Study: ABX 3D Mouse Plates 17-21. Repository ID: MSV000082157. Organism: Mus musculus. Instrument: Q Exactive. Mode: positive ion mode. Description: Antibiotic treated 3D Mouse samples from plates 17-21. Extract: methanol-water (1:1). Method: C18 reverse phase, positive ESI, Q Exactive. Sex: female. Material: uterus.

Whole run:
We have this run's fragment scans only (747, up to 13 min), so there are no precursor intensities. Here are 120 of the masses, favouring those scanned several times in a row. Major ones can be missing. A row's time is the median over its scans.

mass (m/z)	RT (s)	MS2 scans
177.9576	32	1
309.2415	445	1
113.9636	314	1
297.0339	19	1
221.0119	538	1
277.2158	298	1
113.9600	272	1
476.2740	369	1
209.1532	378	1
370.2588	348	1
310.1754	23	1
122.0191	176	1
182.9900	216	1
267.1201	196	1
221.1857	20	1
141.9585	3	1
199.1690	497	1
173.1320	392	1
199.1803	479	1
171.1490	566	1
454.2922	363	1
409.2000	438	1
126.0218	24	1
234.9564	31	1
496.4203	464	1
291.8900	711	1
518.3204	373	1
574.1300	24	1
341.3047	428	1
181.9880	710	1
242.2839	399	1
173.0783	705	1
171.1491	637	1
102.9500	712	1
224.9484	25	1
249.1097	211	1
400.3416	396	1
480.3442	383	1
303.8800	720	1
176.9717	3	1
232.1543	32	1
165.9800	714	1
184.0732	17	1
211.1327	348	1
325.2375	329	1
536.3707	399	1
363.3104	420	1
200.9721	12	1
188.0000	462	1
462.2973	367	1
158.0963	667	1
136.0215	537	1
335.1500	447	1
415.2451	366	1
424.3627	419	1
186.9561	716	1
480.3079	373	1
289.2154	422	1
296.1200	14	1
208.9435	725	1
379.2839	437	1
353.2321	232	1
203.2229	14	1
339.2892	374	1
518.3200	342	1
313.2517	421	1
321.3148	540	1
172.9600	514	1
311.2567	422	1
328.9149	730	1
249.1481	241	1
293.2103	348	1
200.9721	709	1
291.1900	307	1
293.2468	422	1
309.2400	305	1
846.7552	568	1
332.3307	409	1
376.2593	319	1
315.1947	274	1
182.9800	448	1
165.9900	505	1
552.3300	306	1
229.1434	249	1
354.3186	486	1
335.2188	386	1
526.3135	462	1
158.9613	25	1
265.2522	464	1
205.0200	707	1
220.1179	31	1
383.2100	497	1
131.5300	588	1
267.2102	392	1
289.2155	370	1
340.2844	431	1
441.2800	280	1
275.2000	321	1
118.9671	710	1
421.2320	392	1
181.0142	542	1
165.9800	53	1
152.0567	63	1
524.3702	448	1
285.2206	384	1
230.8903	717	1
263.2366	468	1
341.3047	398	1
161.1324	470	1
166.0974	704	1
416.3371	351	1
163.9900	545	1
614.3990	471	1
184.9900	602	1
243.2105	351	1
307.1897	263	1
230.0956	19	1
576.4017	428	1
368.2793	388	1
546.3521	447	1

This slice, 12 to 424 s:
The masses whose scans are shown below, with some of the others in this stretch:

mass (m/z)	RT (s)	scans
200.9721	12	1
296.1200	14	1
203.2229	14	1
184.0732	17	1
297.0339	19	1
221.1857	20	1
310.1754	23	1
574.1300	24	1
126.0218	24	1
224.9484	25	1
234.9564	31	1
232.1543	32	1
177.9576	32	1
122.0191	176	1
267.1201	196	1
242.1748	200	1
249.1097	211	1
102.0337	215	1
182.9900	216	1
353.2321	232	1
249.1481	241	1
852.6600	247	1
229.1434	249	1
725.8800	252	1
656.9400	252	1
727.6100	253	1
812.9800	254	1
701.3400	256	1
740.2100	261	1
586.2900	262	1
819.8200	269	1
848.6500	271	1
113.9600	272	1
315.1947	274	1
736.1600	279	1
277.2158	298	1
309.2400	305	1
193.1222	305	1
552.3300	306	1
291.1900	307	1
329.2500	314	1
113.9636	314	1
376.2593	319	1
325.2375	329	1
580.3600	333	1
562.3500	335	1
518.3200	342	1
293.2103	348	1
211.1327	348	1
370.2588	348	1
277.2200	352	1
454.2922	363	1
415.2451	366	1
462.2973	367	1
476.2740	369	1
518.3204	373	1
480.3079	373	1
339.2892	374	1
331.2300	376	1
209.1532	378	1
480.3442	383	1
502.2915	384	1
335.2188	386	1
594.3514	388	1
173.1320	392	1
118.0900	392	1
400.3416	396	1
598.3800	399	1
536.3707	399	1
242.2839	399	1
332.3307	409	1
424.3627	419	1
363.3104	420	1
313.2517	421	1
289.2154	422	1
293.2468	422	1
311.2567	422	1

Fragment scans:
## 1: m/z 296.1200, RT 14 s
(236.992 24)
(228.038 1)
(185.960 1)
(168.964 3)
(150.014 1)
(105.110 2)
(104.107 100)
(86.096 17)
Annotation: Fragments with one fitting formula: 104.107 C5H14NO+, 86.096 C5H12N+. Often a marker: 104.107 (choline), 86.096 (leucine or isoleucine immonium); isomers are possible.

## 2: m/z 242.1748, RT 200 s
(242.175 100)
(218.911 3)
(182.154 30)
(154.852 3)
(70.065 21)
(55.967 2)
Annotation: C13H24NO3+; most likely C13H23NO3 as [M+H]+. No structure assigned.
Peaks: 70.065 = C4H8N+; 182.154 = C11H20NO+; 242.175 = precursor

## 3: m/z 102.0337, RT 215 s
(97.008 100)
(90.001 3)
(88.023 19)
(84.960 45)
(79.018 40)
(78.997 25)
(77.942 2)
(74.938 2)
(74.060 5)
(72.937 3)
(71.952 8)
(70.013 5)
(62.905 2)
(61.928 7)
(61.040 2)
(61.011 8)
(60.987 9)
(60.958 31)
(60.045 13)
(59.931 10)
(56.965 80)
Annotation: Unknown.

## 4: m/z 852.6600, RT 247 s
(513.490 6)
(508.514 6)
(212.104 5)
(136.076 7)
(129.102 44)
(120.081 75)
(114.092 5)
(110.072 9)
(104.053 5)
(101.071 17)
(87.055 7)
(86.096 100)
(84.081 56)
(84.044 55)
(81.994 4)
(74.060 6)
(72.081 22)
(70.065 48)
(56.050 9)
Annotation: Fragments with one fitting formula: 136.076 C8H10NO+, 129.102 C6H13N2O+, 120.081 C8H10N+, 101.071 C4H9N2O+, 87.055 C3H7N2O+, 86.096 C5H12N+, 84.081 C5H10N+, 84.044 C4H6NO+, 74.060 C3H8NO+, 72.081 C4H10N+, 70.065 C4H8N+, 56.050 C3H6N+. Often a marker: 120.081 (phenylalanine immonium), 86.096 (leucine or isoleucine immonium), 84.081 (lysine or pipecolate immonium); isomers are possible.

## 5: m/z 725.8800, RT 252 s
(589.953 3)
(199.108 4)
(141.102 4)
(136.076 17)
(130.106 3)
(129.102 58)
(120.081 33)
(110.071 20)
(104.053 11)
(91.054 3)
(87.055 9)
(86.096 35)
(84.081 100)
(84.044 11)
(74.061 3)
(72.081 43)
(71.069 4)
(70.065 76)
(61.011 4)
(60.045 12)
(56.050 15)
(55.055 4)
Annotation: Fragments with one fitting formula: 136.076 C8H10NO+, 129.102 C6H13N2O+, 120.081 C8H10N+, 110.071 C5H8N3+, 87.055 C3H7N2O+, 86.096 C5H12N+, 84.081 C5H10N+, 84.044 C4H6NO+, 72.081 C4H10N+, 70.065 C4H8N+, 60.045 C2H6NO+, 56.050 C3H6N+. Often a marker: 136.076 (tyrosine immonium), 120.081 (phenylalanine immonium), 110.071 (histidine immonium); isomers are possible.

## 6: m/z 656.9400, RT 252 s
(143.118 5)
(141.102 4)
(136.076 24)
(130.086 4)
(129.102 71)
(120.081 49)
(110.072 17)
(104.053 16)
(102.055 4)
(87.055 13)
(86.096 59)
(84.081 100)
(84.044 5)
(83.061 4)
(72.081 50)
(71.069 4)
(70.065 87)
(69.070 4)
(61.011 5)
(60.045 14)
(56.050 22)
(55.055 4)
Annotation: Fragments with one fitting formula: 136.076 C8H10NO+, 129.102 C6H13N2O+, 120.081 C8H10N+, 87.055 C3H7N2O+, 86.096 C5H12N+, 84.081 C5H10N+, 84.044 C4H6NO+, 72.081 C4H10N+, 70.065 C4H8N+, 60.045 C2H6NO+, 56.050 C3H6N+. Often a marker: 136.076 (tyrosine immonium), 120.081 (phenylalanine immonium), 86.096 (leucine or isoleucine immonium); isomers are possible.

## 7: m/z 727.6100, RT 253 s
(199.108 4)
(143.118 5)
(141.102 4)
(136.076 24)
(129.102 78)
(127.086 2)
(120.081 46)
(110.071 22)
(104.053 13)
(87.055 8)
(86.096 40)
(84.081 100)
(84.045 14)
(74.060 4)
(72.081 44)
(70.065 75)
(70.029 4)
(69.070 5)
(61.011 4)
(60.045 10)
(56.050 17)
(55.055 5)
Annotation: Fragments with one fitting formula: 136.076 C8H10NO+, 129.102 C6H13N2O+, 120.081 C8H10N+, 110.071 C5H8N3+, 87.055 C3H7N2O+, 86.096 C5H12N+, 84.081 C5H10N+, 84.045 C4H6NO+, 72.081 C4H10N+, 70.065 C4H8N+, 60.045 C2H6NO+, 56.050 C3H6N+. Often a marker: 136.076 (tyrosine immonium), 120.081 (phenylalanine immonium), 110.071 (histidine immonium); isomers are possible.

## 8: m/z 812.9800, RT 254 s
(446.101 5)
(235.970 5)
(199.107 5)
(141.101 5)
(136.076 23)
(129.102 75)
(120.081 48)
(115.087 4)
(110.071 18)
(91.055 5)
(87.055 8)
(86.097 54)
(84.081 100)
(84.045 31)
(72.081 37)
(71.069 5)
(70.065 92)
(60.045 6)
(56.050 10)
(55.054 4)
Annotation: Fragments with one fitting formula: 136.076 C8H10NO+, 129.102 C6H13N2O+, 120.081 C8H10N+, 110.071 C5H8N3+, 87.055 C3H7N2O+, 86.097 C5H12N+, 84.081 C5H10N+, 84.045 C4H6NO+, 72.081 C4H10N+, 70.065 C4H8N+, 60.045 C2H6NO+, 56.050 C3H6N+. Often a marker: 136.076 (tyrosine immonium), 120.081 (phenylalanine immonium), 110.071 (histidine immonium); isomers are possible.

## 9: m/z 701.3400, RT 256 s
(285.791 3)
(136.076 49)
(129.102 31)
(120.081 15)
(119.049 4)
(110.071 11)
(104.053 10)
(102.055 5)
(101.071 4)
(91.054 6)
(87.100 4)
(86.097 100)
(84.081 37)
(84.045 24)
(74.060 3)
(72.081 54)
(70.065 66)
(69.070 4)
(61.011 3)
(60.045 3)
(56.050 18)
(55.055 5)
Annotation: Fragments with one fitting formula: 136.076 C8H10NO+, 129.102 C6H13N2O+, 120.081 C8H10N+, 110.071 C5H8N3+, 91.054 C7H7+, 86.097 C5H12N+, 84.081 C5H10N+, 84.045 C4H6NO+, 72.081 C4H10N+, 70.065 C4H8N+, 56.050 C3H6N+. Often a marker: 136.076 (tyrosine immonium), 86.097 (leucine or isoleucine immonium), 84.081 (lysine or pipecolate immonium); isomers are possible.

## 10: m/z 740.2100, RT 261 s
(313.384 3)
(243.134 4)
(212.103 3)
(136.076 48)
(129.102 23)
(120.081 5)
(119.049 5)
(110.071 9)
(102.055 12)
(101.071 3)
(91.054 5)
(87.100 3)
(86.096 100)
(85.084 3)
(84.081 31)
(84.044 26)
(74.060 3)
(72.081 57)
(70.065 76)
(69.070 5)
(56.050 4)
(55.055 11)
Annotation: Fragments with one fitting formula: 136.076 C8H10NO+, 129.102 C6H13N2O+, 120.081 C8H10N+, 110.071 C5H8N3+, 102.055 C4H8NO2+, 91.054 C7H7+, 86.096 C5H12N+, 84.081 C5H10N+, 84.044 C4H6NO+, 72.081 C4H10N+, 70.065 C4H8N+, 55.055 C4H7+. Often a marker: 136.076 (tyrosine immonium), 86.096 (leucine or isoleucine immonium), 84.081 (lysine or pipecolate immonium); isomers are possible.

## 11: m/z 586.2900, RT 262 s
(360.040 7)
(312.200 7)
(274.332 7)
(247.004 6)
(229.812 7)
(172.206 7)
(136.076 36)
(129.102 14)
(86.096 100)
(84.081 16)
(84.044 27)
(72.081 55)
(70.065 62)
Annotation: Fragments with one fitting formula: 172.206 C11H26N+, 136.076 C8H10NO+, 129.102 C6H13N2O+, 86.096 C5H12N+, 84.081 C5H10N+, 84.044 C4H6NO+, 72.081 C4H10N+, 70.065 C4H8N+. Often a marker: 136.076 (tyrosine immonium), 86.096 (leucine or isoleucine immonium), 84.081 (lysine or pipecolate immonium); isomers are possible.

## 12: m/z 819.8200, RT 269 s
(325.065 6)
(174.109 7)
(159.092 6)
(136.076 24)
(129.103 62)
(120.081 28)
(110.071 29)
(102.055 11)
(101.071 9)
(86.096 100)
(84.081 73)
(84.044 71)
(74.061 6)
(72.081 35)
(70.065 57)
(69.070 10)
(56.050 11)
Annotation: Fragments with one fitting formula: 159.092 C10H11N2+, 136.076 C8H10NO+, 129.103 C6H13N2O+, 120.081 C8H10N+, 110.071 C5H8N3+, 102.055 C4H8NO2+, 101.071 C4H9N2O+, 86.096 C5H12N+, 84.081 C5H10N+, 84.044 C4H6NO+, 74.061 C3H8NO+, 72.081 C4H10N+, 70.065 C4H8N+, 69.070 C5H9+, 56.050 C3H6N+. Often a marker: 136.076 (tyrosine immonium), 120.081 (phenylalanine immonium), 110.071 (histidine immonium); isomers are possible.

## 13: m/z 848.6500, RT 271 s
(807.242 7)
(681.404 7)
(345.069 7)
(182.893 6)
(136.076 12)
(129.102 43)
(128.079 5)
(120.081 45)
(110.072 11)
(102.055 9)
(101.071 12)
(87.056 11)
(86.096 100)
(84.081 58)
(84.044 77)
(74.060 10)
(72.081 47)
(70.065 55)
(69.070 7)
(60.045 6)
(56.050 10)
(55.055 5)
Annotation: Fragments with one fitting formula: 136.076 C8H10NO+, 129.102 C6H13N2O+, 120.081 C8H10N+, 102.055 C4H8NO2+, 101.071 C4H9N2O+, 87.056 C3H7N2O+, 86.096 C5H12N+, 84.081 C5H10N+, 84.044 C4H6NO+, 74.060 C3H8NO+, 72.081 C4H10N+, 70.065 C4H8N+, 69.070 C5H9+, 60.045 C2H6NO+, 56.050 C3H6N+, 55.055 C4H7+. Often a marker: 120.081 (phenylalanine immonium), 86.096 (leucine or isoleucine immonium), 84.081 (lysine or pipecolate immonium); isomers are possible.

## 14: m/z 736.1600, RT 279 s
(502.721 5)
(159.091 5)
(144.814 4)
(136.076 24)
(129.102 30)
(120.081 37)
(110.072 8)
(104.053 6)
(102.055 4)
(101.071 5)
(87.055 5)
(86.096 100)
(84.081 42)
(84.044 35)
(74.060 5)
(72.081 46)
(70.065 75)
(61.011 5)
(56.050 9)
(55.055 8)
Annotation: Fragments with one fitting formula: 136.076 C8H10NO+, 129.102 C6H13N2O+, 120.081 C8H10N+, 101.071 C4H9N2O+, 87.055 C3H7N2O+, 86.096 C5H12N+, 84.081 C5H10N+, 84.044 C4H6NO+, 72.081 C4H10N+, 70.065 C4H8N+, 56.050 C3H6N+, 55.055 C4H7+. Often a marker: 136.076 (tyrosine immonium), 120.081 (phenylalanine immonium), 86.096 (leucine or isoleucine immonium); isomers are possible.

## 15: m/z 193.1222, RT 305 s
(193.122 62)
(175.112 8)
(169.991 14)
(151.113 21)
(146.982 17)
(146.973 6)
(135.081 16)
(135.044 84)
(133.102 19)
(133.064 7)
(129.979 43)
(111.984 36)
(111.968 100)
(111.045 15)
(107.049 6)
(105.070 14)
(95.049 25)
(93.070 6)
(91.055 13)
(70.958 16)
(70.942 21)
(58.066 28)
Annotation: Composition C12H17O2+; not identified further. Some main peaks are unassigned, so the spectrum may be mixed.

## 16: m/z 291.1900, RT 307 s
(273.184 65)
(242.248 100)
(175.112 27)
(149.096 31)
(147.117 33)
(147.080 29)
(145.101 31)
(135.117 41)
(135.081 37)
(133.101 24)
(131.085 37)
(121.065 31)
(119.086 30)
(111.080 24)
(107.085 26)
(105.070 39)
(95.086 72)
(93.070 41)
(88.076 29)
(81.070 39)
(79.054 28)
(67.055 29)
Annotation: Fragments with one fitting formula: 147.117 C11H15+, 145.101 C11H13+, 135.117 C10H15+, 133.101 C10H13+, 131.085 C10H11+, 119.086 C9H11+, 111.080 C7H11O+, 107.085 C8H11+, 105.070 C8H9+, 95.086 C7H11+, 93.070 C7H9+, 88.076 C4H10NO+, 81.070 C6H9+, 79.054 C6H7+, 67.055 C5H7+.

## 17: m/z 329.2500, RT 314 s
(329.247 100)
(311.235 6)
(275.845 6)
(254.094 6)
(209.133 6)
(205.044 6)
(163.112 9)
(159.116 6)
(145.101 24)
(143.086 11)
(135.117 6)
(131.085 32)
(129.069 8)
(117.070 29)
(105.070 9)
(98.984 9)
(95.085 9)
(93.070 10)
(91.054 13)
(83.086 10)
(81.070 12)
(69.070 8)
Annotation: Ranked ion formulas (unconfirmed): C19H37O2S+ 0.88. If right, neutral C19H36O2S, [M+H]+. Assuming C19H37O2S+: assigned product ions: 163.112 C11H15O+, 159.116 C12H15+, 145.101 C11H13+, 135.117 C10H15+, 131.085 C10H11+, 117.070 C9H9+, 105.070 C8H9+, 95.085 C7H11+, 93.070 C7H9+, 91.054 C7H7+, 83.086 C6H11+, 81.070 C6H9+, 69.070 C5H9+.

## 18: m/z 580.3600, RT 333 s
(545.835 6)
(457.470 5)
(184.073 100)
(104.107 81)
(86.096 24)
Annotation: C28H55NO9P+; most likely C28H54NO9P as [M+H]+. No structure assigned. Class: Glycerophospholipids.
Peaks: 86.096 = C5H12N+; 104.107 = C5H14NO+; 184.073 = C5H15NO4P+

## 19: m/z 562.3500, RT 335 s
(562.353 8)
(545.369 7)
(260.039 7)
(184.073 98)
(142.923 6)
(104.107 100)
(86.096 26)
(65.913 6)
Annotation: Elutes with scan 18, and together they fit one molecule, C28H54NO9P, as [M+H]+ there and [M+H-H2O]+ here. From this scan alone: Probably PC 20:2, C28H52NO8P, as [M+H]+.
Peaks: 86.096 = C5H12N+; 104.107 = C5H14NO+; 184.073 = C5H15NO4P+; 562.353 = precursor

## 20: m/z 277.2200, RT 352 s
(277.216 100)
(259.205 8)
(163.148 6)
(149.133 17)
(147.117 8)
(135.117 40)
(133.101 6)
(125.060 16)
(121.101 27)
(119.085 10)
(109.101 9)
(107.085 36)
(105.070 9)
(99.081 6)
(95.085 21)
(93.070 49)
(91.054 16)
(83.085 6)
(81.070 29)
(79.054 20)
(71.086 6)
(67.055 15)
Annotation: Fragments with one fitting formula: 71.086 C5H11+, 67.055 C5H7+.

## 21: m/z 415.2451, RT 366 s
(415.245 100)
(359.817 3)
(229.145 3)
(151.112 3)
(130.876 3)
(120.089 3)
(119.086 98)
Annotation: Tentative composition C23H36NaO5+. Another ion of the same compound would help confirm this.
Peaks: 119.086 = C9H11+; 415.245 = precursor

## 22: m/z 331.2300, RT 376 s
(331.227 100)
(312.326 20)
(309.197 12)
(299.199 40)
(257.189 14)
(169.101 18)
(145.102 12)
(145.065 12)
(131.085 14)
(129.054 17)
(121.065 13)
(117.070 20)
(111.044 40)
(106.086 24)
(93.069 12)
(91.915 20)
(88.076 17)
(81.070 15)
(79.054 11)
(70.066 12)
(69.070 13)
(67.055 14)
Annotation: Fragments with one fitting formula: 131.085 C10H11+, 129.054 C6H9O3+, 121.065 C8H9O+, 117.070 C9H9+, 111.044 C6H7O2+, 106.086 C4H12NO2+, 93.069 C7H9+, 88.076 C4H10NO+, 81.070 C6H9+, 79.054 C6H7+, 70.066 C4H8N+, 69.070 C5H9+, 67.055 C5H7+. Often a marker: 70.066 (proline immonium); isomers are possible.

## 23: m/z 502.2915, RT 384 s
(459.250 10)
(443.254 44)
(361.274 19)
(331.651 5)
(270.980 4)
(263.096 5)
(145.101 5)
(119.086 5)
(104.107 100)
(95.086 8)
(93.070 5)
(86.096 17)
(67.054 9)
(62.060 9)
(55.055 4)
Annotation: Tentative composition C23H46NNaO7P+. This scan alone may not settle the call.
Peaks: 55.055 = C4H7+; 62.060 = C2H8NO+; 67.054 = C5H7+; 86.096 = C5H12N+; 93.070 = C7H9+; 95.086 = C7H11+; 104.107 = C5H14NO+; 119.086 = C9H11+; 145.101 = C11H13+; 459.250 = C21H41NaO7P+

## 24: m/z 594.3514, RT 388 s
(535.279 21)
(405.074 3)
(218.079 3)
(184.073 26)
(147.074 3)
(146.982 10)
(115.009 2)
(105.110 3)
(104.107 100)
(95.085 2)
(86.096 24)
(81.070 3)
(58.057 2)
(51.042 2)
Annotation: Tentatively the lipid LPC 22:4 (C30H54NO7P, [M+Na]+).
Peaks: 86.096 = C5H12N+; 104.107 = C5H14NO+; 146.982 = C2H5NaO4P+; 535.279 = C27H45NaO7P+

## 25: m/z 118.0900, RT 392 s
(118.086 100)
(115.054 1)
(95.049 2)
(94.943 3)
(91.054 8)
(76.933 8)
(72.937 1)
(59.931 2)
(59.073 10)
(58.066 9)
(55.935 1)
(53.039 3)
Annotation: Unassigned.

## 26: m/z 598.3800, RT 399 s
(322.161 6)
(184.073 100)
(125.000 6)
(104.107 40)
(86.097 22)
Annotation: Fragments with one fitting formula: 104.107 C5H14NO+, 86.097 C5H12N+. Often a marker: 104.107 (choline); isomers are possible.

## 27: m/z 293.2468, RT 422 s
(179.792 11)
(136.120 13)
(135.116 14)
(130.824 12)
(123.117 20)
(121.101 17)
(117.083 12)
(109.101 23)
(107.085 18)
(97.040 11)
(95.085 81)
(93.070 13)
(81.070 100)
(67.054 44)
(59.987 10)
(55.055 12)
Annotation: Composition C19H33O2+; not identified further. Class: Fatty Acyls.
Peaks: 55.055 = C4H7+; 67.054 = C5H7+; 81.070 = C6H9+; 93.070 = C7H9+; 95.085 = C7H11+; 107.085 = C8H11+; 109.101 = C8H13+; 121.101 = C9H13+; 123.117 = C9H15+; 135.116 = C10H15+

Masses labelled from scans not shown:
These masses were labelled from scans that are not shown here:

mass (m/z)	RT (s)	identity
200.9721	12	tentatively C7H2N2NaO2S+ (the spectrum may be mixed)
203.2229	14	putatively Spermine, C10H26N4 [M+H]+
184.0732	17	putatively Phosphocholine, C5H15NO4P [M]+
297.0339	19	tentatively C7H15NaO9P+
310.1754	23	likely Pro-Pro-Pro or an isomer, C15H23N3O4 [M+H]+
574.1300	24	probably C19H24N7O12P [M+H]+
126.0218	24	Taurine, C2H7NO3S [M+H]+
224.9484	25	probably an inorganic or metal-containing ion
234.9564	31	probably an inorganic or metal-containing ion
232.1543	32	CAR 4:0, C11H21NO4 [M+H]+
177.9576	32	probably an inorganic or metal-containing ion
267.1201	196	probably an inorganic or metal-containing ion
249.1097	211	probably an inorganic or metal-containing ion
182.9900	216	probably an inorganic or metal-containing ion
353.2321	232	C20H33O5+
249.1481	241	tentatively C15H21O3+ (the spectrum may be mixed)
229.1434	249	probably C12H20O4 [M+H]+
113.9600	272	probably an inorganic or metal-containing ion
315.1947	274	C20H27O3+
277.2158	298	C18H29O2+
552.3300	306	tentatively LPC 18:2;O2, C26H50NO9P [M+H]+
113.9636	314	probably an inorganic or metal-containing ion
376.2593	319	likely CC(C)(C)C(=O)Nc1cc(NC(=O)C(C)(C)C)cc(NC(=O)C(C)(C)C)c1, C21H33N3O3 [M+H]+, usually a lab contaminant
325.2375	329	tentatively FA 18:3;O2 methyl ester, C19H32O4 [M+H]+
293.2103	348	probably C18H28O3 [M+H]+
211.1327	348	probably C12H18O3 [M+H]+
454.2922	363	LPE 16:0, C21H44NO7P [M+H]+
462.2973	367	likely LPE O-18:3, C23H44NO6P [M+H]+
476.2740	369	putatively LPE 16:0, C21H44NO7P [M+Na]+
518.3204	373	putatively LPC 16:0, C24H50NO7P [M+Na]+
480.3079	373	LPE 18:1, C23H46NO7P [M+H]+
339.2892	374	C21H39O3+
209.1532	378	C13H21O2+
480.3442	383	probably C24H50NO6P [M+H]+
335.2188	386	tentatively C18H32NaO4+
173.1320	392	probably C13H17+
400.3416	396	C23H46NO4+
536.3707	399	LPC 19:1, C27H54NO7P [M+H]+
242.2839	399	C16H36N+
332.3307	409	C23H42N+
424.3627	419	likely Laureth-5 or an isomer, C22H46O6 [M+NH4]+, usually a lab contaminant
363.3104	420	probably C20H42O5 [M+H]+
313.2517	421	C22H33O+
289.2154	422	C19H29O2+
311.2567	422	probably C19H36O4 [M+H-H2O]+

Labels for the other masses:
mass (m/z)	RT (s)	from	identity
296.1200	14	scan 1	unlabelled
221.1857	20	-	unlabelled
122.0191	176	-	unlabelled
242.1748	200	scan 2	probably C13H23NO3 [M+H]+
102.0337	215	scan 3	unlabelled
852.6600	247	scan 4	unlabelled
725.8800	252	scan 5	unlabelled
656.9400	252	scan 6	unlabelled
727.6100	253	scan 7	unlabelled
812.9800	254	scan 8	unlabelled
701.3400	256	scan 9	unlabelled
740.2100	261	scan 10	unlabelled
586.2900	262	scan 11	unlabelled
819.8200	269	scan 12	unlabelled
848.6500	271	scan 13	unlabelled
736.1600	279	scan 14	unlabelled
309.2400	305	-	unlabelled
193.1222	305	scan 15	probably C12H17O2+ (the spectrum may be mixed)
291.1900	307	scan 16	unlabelled
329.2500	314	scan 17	unlabelled
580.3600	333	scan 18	probably C28H54NO9P [M+H]+
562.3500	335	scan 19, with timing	likely PC 20:2, C28H52NO8P [M+H]+, though it may just be [M+H-H2O]+ of the molecule that gives 580.3600 (C28H54NO9P)
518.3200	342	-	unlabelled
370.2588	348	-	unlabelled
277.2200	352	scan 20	unlabelled
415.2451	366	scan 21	tentatively C23H36NaO5+
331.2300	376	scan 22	unlabelled
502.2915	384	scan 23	tentatively C23H46NNaO7P+
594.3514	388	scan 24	tentatively LPC 22:4, C30H54NO7P [M+Na]+
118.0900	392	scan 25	unlabelled
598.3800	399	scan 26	unlabelled
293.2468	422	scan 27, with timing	probably [M+H-2H2O]+ of the molecule that gives 311.2567 (C19H36O4)

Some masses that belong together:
- At 422 s, 2 masses probably come from one molecule, C19H36O4: 311.2567 [M+H-H2O]+ and 293.2468 [M+H-2H2O]+.